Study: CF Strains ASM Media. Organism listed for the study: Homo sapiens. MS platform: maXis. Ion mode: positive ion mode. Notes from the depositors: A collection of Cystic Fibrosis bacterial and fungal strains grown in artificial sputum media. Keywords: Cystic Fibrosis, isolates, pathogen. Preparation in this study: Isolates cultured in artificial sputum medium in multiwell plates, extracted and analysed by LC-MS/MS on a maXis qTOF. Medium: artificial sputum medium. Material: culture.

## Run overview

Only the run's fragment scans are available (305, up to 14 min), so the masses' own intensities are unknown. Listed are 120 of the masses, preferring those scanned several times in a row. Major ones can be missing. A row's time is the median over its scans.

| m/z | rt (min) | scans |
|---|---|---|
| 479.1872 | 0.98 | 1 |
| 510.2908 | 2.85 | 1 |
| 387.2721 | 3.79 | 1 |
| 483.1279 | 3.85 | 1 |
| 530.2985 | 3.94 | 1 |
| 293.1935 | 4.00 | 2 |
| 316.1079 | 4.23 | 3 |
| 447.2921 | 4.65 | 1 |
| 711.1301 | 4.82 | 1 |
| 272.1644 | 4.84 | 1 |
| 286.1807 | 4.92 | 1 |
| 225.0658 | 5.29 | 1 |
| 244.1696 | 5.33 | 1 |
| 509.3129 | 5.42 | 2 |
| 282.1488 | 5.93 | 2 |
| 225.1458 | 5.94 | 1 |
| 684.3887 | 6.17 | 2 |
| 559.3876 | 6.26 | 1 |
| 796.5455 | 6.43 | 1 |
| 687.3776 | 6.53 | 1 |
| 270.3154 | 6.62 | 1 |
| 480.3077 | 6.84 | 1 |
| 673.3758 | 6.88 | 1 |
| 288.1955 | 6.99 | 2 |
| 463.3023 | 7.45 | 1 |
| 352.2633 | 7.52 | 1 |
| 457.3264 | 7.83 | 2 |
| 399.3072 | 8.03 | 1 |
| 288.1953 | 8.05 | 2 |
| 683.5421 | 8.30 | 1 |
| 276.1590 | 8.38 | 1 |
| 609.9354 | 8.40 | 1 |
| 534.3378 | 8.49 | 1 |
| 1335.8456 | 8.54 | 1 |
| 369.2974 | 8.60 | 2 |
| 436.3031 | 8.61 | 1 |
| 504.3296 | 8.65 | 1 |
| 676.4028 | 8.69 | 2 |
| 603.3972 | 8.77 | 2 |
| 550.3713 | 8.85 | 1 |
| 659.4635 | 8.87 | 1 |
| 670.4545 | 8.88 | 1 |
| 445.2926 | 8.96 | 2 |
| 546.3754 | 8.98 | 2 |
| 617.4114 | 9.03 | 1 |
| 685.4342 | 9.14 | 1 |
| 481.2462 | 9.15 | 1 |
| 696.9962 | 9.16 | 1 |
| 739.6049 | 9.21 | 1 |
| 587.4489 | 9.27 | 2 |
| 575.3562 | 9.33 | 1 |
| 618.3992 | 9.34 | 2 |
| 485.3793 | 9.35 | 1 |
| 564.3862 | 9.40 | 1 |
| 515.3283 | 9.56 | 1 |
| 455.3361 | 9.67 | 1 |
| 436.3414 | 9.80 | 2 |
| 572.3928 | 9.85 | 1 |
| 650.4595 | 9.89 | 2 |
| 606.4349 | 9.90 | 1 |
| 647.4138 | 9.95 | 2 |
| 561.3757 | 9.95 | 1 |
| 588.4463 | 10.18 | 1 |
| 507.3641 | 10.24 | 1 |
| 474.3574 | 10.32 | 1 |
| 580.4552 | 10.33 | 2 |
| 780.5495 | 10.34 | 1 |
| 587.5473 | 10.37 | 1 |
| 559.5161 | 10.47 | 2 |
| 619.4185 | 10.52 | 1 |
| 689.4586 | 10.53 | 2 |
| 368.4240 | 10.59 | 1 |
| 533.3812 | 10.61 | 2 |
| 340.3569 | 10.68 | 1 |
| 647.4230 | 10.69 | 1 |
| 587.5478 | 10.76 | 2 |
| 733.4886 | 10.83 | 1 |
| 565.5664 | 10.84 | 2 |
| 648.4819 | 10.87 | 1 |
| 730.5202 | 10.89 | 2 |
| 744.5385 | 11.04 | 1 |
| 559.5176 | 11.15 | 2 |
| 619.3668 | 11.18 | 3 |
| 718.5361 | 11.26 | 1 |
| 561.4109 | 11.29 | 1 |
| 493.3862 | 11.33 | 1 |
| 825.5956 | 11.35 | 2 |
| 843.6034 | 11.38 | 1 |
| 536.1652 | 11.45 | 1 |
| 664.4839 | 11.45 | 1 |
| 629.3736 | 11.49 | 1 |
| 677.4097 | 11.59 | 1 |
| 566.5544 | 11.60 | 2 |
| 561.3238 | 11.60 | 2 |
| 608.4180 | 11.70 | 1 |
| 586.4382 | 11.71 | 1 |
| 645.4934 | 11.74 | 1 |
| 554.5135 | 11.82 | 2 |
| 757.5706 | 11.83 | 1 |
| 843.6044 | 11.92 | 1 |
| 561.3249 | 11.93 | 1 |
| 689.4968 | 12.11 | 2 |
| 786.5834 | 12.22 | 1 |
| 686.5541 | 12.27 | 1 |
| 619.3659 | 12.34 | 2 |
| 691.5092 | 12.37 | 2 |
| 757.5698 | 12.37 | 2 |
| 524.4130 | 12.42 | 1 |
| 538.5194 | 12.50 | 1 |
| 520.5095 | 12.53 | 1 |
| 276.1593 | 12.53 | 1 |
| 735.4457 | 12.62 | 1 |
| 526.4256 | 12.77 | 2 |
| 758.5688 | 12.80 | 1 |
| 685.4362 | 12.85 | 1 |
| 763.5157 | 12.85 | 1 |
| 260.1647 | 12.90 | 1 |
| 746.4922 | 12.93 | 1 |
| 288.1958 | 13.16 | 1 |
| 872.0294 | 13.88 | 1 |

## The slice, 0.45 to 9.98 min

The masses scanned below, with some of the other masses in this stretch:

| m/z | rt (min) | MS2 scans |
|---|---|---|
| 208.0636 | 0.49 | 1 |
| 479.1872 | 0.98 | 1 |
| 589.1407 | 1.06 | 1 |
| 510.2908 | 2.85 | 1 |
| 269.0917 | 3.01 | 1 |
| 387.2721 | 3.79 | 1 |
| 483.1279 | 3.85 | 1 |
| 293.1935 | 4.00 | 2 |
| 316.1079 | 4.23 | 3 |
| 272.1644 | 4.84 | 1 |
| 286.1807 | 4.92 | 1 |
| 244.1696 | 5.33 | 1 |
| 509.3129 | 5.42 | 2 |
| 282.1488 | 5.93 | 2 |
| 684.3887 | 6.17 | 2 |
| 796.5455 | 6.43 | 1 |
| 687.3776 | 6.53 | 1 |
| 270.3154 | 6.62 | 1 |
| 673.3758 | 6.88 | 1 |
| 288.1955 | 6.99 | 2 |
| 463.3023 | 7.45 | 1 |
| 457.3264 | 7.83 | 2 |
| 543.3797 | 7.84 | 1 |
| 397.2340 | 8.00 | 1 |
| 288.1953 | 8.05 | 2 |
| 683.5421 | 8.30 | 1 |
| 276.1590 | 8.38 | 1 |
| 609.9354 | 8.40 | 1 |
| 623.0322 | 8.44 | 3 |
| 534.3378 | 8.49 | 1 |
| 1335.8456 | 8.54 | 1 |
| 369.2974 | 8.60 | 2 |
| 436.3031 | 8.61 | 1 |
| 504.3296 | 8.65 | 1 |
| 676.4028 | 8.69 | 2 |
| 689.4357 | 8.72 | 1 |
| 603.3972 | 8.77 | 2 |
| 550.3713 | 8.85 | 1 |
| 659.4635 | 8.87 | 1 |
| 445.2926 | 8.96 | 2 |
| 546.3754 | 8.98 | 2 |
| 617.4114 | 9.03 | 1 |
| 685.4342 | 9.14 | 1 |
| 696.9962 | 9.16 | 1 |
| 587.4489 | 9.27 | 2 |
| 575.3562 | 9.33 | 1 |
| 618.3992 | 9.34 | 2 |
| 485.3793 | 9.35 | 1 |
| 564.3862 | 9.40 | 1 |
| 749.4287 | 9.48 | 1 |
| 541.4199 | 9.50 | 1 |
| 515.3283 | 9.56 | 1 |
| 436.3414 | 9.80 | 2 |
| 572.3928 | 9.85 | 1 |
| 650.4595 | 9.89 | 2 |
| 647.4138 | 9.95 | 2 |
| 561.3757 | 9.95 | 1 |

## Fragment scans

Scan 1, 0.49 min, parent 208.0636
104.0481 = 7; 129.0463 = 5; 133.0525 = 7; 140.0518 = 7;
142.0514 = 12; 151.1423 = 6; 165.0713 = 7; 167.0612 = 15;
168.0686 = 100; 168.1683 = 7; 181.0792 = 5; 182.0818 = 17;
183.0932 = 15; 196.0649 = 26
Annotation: Probably not a sample metabolite as such: calcium adduct ion, CaC9H14NO2+.

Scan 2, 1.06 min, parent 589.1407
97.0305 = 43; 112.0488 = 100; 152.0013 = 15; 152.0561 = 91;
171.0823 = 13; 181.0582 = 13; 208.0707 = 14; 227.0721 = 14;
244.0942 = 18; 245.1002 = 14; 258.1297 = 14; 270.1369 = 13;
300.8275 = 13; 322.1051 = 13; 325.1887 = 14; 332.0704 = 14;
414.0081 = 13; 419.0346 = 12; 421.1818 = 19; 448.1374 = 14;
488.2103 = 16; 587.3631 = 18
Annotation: Ion C19H26N8O12P+, likely [M+H]+ of C19H25N8O12P; structure open.
Candidates for C19H25N8O12P [M+H]+, with the chance of each: Nc1ccn(C2OC(COP(=O)(O)OC3C(CO)OC(n4cnc5c(=O)[nH]c(N)nc54)C3O)C(O)C2O)c(=O)n1 0.19; Nc1ccn(C2OC(CO)C(OP(=O)(O)OCC3OC(n4cnc5c(=O)[nH]c(N)nc54)C(O)C3O)C2O)c(=O)n1 0.12; N=c1ccn(C2OC(CO)C(O)C2OP(=O)(O)OCC2OC(n3cnc4c(O)nc(=N)[nH]c43)C(O)C2O)c(O)n1 0.06; Nc1ccn(C2OC(COP(=O)(O)OC3C(O)C(CO)OC3n3cnc4c(=O)[nH]c(N)nc43)C(O)C2O)c(=O)n1 0.05; Nc1ccn(C2OC(CO)C(OP(=O)(O)C(O)C3OC(n4cnc5c(=O)[nH]c(N)nc54)C(O)C3O)C2O)c(=O)n1 0.04; something else 0.54
Peaks: m/z 414.0081 C12H9N5O10P+

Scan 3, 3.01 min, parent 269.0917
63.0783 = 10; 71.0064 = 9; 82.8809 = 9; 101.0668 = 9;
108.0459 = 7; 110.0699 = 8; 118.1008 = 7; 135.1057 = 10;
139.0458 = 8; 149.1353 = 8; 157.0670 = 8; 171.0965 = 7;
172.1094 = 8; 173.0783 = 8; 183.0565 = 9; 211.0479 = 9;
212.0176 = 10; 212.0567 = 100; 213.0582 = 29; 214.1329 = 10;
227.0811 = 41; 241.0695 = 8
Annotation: Tentative composition C15H13N2O3+.
Peaks: m/z 227.0811 C13H11N2O2+ (loss of C2H2O); m/z 183.0565 C11H7N2O+ (loss of C4H6O2)

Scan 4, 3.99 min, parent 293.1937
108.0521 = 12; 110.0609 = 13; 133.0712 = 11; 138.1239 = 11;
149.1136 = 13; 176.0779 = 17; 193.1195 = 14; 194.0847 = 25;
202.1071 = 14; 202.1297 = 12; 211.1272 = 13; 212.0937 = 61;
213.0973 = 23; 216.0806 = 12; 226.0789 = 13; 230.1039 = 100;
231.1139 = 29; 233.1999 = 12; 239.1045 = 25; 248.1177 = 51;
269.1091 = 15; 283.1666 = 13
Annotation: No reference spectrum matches. Formula: undetermined. Mass differences fit C3H9NO2 to 202.1297. Small ions: 110.0609 C6H8NO+.

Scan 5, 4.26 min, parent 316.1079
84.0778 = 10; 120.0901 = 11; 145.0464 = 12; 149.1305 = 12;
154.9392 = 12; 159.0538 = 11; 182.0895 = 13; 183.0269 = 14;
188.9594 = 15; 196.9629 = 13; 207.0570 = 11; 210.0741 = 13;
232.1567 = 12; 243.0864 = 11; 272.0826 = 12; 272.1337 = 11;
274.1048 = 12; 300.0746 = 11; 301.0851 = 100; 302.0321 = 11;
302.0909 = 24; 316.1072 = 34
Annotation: Tentative composition C19H14N3O2+.

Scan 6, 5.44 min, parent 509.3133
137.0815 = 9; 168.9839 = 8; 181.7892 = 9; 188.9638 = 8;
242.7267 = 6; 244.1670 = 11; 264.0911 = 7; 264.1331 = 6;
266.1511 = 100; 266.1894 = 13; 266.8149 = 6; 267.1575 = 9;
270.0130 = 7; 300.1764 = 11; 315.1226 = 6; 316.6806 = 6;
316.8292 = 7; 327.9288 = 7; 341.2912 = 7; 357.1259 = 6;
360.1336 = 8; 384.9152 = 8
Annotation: Tentative composition C32H42N2NaO2+. This scan alone may not settle the call.
Peaks: m/z 300.1764 C22H22N+; m/z 266.1511 C16H21NNaO+; m/z 244.1670 C14H23NNaO+

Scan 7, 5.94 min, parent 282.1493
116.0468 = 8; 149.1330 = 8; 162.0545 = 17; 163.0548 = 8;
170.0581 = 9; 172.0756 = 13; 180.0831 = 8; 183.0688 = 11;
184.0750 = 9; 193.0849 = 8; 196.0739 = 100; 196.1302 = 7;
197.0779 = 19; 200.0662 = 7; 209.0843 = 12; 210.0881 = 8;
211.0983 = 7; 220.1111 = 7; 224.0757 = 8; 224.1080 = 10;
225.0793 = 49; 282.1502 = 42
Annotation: Ion C18H20NO2+, likely [M+H]+ of C18H19NO2; structure open.

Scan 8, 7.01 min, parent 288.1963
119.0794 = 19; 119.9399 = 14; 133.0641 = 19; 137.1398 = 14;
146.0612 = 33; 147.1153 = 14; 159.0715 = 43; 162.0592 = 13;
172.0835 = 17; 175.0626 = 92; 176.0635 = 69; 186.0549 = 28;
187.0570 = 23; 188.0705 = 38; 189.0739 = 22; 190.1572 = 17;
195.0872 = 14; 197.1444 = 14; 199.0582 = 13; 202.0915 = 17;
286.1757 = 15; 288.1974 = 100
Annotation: Ion formula C18H26NO2+; adduct and structure open. Much of the strong signal is not assigned to this ion.

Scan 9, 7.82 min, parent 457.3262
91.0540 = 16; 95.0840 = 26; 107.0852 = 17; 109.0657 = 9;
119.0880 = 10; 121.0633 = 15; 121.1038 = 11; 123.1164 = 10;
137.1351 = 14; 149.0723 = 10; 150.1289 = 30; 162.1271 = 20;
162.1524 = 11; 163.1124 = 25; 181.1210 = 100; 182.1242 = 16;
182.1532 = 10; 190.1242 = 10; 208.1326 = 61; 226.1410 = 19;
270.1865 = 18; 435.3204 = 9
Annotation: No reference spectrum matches. Formula: undetermined. Small ions: 150.1289 C10H16N+, 109.0657 C7H9O+, 91.0540 C7H7+. Often a marker: 91.0540 (benzyl or tropylium); isomers are possible.

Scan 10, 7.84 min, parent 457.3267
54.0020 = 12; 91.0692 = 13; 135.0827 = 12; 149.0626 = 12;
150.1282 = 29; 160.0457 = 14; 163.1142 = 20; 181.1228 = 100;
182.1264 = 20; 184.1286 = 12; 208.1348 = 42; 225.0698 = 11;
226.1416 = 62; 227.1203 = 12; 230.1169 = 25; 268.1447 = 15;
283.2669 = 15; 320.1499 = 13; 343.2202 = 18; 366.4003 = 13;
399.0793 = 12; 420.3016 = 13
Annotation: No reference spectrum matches. Formula: undetermined. Small ions: 150.1282 C10H16N+.

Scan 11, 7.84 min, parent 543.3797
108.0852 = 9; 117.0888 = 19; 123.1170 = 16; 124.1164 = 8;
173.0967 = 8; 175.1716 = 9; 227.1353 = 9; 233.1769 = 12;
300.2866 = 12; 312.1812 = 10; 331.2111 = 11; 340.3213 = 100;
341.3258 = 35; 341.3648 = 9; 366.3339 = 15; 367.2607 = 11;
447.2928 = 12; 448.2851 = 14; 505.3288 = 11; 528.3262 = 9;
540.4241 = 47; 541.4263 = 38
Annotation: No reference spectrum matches. Formula: undetermined. Small ions: 123.1170 C9H15+.

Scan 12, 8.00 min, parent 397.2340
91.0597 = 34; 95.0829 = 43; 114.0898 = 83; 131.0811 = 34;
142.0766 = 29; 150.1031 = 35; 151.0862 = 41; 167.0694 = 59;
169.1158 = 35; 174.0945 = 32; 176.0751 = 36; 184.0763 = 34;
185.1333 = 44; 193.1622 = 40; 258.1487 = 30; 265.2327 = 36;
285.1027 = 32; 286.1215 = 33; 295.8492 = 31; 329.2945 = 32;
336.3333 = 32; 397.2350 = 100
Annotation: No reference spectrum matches. Formula: undetermined.

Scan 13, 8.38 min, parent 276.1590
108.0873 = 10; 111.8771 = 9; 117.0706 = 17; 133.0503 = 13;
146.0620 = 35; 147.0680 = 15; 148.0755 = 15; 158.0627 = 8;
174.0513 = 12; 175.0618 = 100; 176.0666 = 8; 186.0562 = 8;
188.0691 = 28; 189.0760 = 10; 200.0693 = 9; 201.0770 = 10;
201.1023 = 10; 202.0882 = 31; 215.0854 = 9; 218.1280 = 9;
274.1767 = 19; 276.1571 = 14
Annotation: Ion C16H22NO3+, likely [M+H]+ of C16H21NO3; structure open.
Candidates for C16H21NO3 [M+H]+, with the chance of each: 3-hydroxy-2-(7-hydroxyheptyl)-1H-quinolin-4-one, OCCCCCCCc1nc2ccccc2c(O)c1O (in silico) 0.11; something else 0.89
Peaks: m/z 276.1571 precursor; m/z 188.0691 C11H10NO2+ (loss of C5H12O); m/z 148.0755 C9H10NO+; m/z 117.0706 C9H9+

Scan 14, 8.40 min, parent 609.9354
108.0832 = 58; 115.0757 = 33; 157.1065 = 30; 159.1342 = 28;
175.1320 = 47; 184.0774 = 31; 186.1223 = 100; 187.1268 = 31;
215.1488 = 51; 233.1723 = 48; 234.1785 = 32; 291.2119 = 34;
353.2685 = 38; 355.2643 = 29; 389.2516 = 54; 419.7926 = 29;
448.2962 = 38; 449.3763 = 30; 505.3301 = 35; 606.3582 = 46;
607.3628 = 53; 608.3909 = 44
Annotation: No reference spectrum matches. Formula: undetermined.

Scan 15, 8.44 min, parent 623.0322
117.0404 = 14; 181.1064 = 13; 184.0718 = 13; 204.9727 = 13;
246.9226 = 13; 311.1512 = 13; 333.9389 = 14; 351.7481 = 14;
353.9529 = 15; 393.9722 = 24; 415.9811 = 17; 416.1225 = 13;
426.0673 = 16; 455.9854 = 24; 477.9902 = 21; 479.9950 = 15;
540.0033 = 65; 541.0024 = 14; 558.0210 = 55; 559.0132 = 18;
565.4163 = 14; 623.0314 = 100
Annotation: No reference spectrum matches. Formula: undetermined. Mass differences fit CH2O2 + H2O to 559.0132.

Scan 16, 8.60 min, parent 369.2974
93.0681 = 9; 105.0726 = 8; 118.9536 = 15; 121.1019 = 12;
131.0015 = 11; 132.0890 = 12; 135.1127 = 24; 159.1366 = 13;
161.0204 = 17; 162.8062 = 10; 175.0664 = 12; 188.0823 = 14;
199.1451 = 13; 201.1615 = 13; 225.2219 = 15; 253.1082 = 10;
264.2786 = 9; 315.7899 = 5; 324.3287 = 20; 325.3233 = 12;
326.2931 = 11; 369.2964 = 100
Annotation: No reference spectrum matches. Formula: undetermined. Mass differences fit HNCO to 326.2931. Small ions: 121.1019 C9H13+.

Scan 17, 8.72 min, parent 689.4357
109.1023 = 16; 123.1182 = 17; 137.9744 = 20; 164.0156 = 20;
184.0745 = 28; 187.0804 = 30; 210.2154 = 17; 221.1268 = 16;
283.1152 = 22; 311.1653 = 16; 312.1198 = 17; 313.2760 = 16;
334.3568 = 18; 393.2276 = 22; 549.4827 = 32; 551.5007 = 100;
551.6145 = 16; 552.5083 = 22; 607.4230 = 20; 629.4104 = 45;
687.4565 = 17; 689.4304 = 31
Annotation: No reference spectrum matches. Formula: undetermined. Mass differences fit C2H4O2 to 629.4104. Small ions: 123.1182 C9H15+, 109.1023 C8H13+.

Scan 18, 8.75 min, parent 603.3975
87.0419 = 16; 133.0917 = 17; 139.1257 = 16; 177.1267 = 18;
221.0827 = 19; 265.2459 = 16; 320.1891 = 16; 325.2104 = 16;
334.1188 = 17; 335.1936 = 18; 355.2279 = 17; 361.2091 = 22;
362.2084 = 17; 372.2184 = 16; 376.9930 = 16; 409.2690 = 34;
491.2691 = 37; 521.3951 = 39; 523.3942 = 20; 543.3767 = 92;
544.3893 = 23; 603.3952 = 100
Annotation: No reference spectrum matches. Formula: undetermined. Mass differences fit C2H4O2 to 543.3767.

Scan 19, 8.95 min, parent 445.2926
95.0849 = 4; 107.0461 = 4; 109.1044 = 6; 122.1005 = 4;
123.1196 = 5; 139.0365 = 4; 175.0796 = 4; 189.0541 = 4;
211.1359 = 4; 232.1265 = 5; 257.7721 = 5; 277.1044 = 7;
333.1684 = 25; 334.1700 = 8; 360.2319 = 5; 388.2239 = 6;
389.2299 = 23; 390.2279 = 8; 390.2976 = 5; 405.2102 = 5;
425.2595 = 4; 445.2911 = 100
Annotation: Tentative composition C25H42NaO5+. Another ion of the same compound would help confirm this.

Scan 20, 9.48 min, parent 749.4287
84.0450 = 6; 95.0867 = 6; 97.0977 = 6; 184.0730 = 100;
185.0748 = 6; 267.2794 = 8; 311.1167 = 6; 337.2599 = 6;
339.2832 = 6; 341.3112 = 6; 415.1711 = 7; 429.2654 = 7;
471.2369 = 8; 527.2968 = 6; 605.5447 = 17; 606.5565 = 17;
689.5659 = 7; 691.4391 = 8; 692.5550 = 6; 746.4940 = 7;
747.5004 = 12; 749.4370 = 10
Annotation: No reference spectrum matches. Formula: undetermined. Small ions: 95.0867 C7H11+, 84.0450 C4H6NO+.

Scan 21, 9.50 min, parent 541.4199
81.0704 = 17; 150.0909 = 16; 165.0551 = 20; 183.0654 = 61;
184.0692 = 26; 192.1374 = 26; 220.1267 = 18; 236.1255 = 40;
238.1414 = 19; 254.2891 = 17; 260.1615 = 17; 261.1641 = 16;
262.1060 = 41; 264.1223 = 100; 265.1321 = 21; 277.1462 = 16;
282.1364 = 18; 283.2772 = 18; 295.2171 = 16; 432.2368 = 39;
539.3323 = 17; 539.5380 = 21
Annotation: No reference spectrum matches. Formula: undetermined. Small ions: 81.0704 C6H9+.

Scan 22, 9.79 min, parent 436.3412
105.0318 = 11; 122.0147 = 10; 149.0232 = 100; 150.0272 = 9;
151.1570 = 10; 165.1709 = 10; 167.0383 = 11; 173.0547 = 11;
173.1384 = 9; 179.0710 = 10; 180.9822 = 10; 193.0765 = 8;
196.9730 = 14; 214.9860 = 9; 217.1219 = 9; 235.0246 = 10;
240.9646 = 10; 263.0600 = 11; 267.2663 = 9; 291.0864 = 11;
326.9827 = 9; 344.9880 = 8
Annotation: Tentative composition C26H46NO4+. Class: Benzene and substituted derivatives.
Peaks: m/z 267.2663 C18H35O+; m/z 217.1219 C14H17O2+; m/z 179.0710 C10H11O3+; m/z 149.0232 C8H5O3+

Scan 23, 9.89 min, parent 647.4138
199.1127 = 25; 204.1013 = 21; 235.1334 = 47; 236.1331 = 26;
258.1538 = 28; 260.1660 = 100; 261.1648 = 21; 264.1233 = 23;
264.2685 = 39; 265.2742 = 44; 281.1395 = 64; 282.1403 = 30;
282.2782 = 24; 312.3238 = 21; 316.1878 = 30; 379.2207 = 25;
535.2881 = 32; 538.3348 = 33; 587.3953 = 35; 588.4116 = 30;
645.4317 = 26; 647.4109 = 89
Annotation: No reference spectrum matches. Formula: undetermined. Mass differences fit C2H4O2 to 587.3953.

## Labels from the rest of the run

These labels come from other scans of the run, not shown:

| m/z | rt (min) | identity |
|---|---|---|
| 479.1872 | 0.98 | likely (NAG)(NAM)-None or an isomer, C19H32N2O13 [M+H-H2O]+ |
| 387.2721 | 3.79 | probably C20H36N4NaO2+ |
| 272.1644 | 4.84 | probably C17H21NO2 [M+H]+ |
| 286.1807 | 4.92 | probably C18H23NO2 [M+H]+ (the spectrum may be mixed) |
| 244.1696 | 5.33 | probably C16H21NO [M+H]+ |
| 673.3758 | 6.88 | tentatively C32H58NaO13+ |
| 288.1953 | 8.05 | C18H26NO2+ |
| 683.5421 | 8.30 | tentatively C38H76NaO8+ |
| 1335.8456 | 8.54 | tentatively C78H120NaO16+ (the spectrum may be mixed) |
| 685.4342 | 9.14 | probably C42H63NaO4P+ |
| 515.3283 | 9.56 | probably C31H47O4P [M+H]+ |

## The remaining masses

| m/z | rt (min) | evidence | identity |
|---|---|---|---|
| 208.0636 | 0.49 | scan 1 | probably a calcium adduct ion |
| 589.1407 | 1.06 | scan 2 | probably C19H25N8O12P [M+H]+ |
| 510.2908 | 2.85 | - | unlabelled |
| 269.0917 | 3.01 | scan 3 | tentatively C15H13N2O3+ |
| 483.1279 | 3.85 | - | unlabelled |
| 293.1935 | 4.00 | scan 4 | unlabelled |
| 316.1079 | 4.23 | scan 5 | tentatively C19H14N3O2+ |
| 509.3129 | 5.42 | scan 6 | tentatively C32H42N2NaO2+ |
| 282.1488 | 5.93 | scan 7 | probably C18H19NO2 [M+H]+ |
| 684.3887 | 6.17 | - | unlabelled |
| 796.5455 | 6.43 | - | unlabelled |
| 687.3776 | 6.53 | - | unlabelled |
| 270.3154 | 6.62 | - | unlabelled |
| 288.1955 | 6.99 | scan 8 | probably C18H26NO2+ (the spectrum may be mixed) |
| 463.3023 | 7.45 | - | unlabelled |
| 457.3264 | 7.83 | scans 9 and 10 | unlabelled |
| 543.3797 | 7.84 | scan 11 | unlabelled |
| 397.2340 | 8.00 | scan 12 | unlabelled |
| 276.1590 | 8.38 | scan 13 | probably C16H21NO3 [M+H]+ |
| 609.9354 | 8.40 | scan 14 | unlabelled |
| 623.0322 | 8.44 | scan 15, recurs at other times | unlabelled (perhaps background, or a peak's tail) |
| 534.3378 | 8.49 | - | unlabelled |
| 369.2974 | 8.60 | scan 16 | unlabelled |
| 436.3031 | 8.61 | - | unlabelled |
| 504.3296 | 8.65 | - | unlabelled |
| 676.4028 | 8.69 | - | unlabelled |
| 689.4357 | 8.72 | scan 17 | unlabelled |
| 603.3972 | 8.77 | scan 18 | unlabelled |
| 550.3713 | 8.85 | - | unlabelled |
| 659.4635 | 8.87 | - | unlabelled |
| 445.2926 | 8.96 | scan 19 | tentatively C25H42NaO5+ |
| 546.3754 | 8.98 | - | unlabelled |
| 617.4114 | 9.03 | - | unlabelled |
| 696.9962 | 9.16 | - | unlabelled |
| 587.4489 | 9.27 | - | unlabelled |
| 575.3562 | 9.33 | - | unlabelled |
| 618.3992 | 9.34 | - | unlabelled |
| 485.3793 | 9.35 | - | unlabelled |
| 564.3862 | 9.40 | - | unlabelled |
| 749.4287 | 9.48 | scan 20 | unlabelled |
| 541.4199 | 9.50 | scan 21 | unlabelled |
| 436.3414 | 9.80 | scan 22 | tentatively C26H46NO4+ |
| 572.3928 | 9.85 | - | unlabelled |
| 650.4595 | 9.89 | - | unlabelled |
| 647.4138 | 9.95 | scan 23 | unlabelled |
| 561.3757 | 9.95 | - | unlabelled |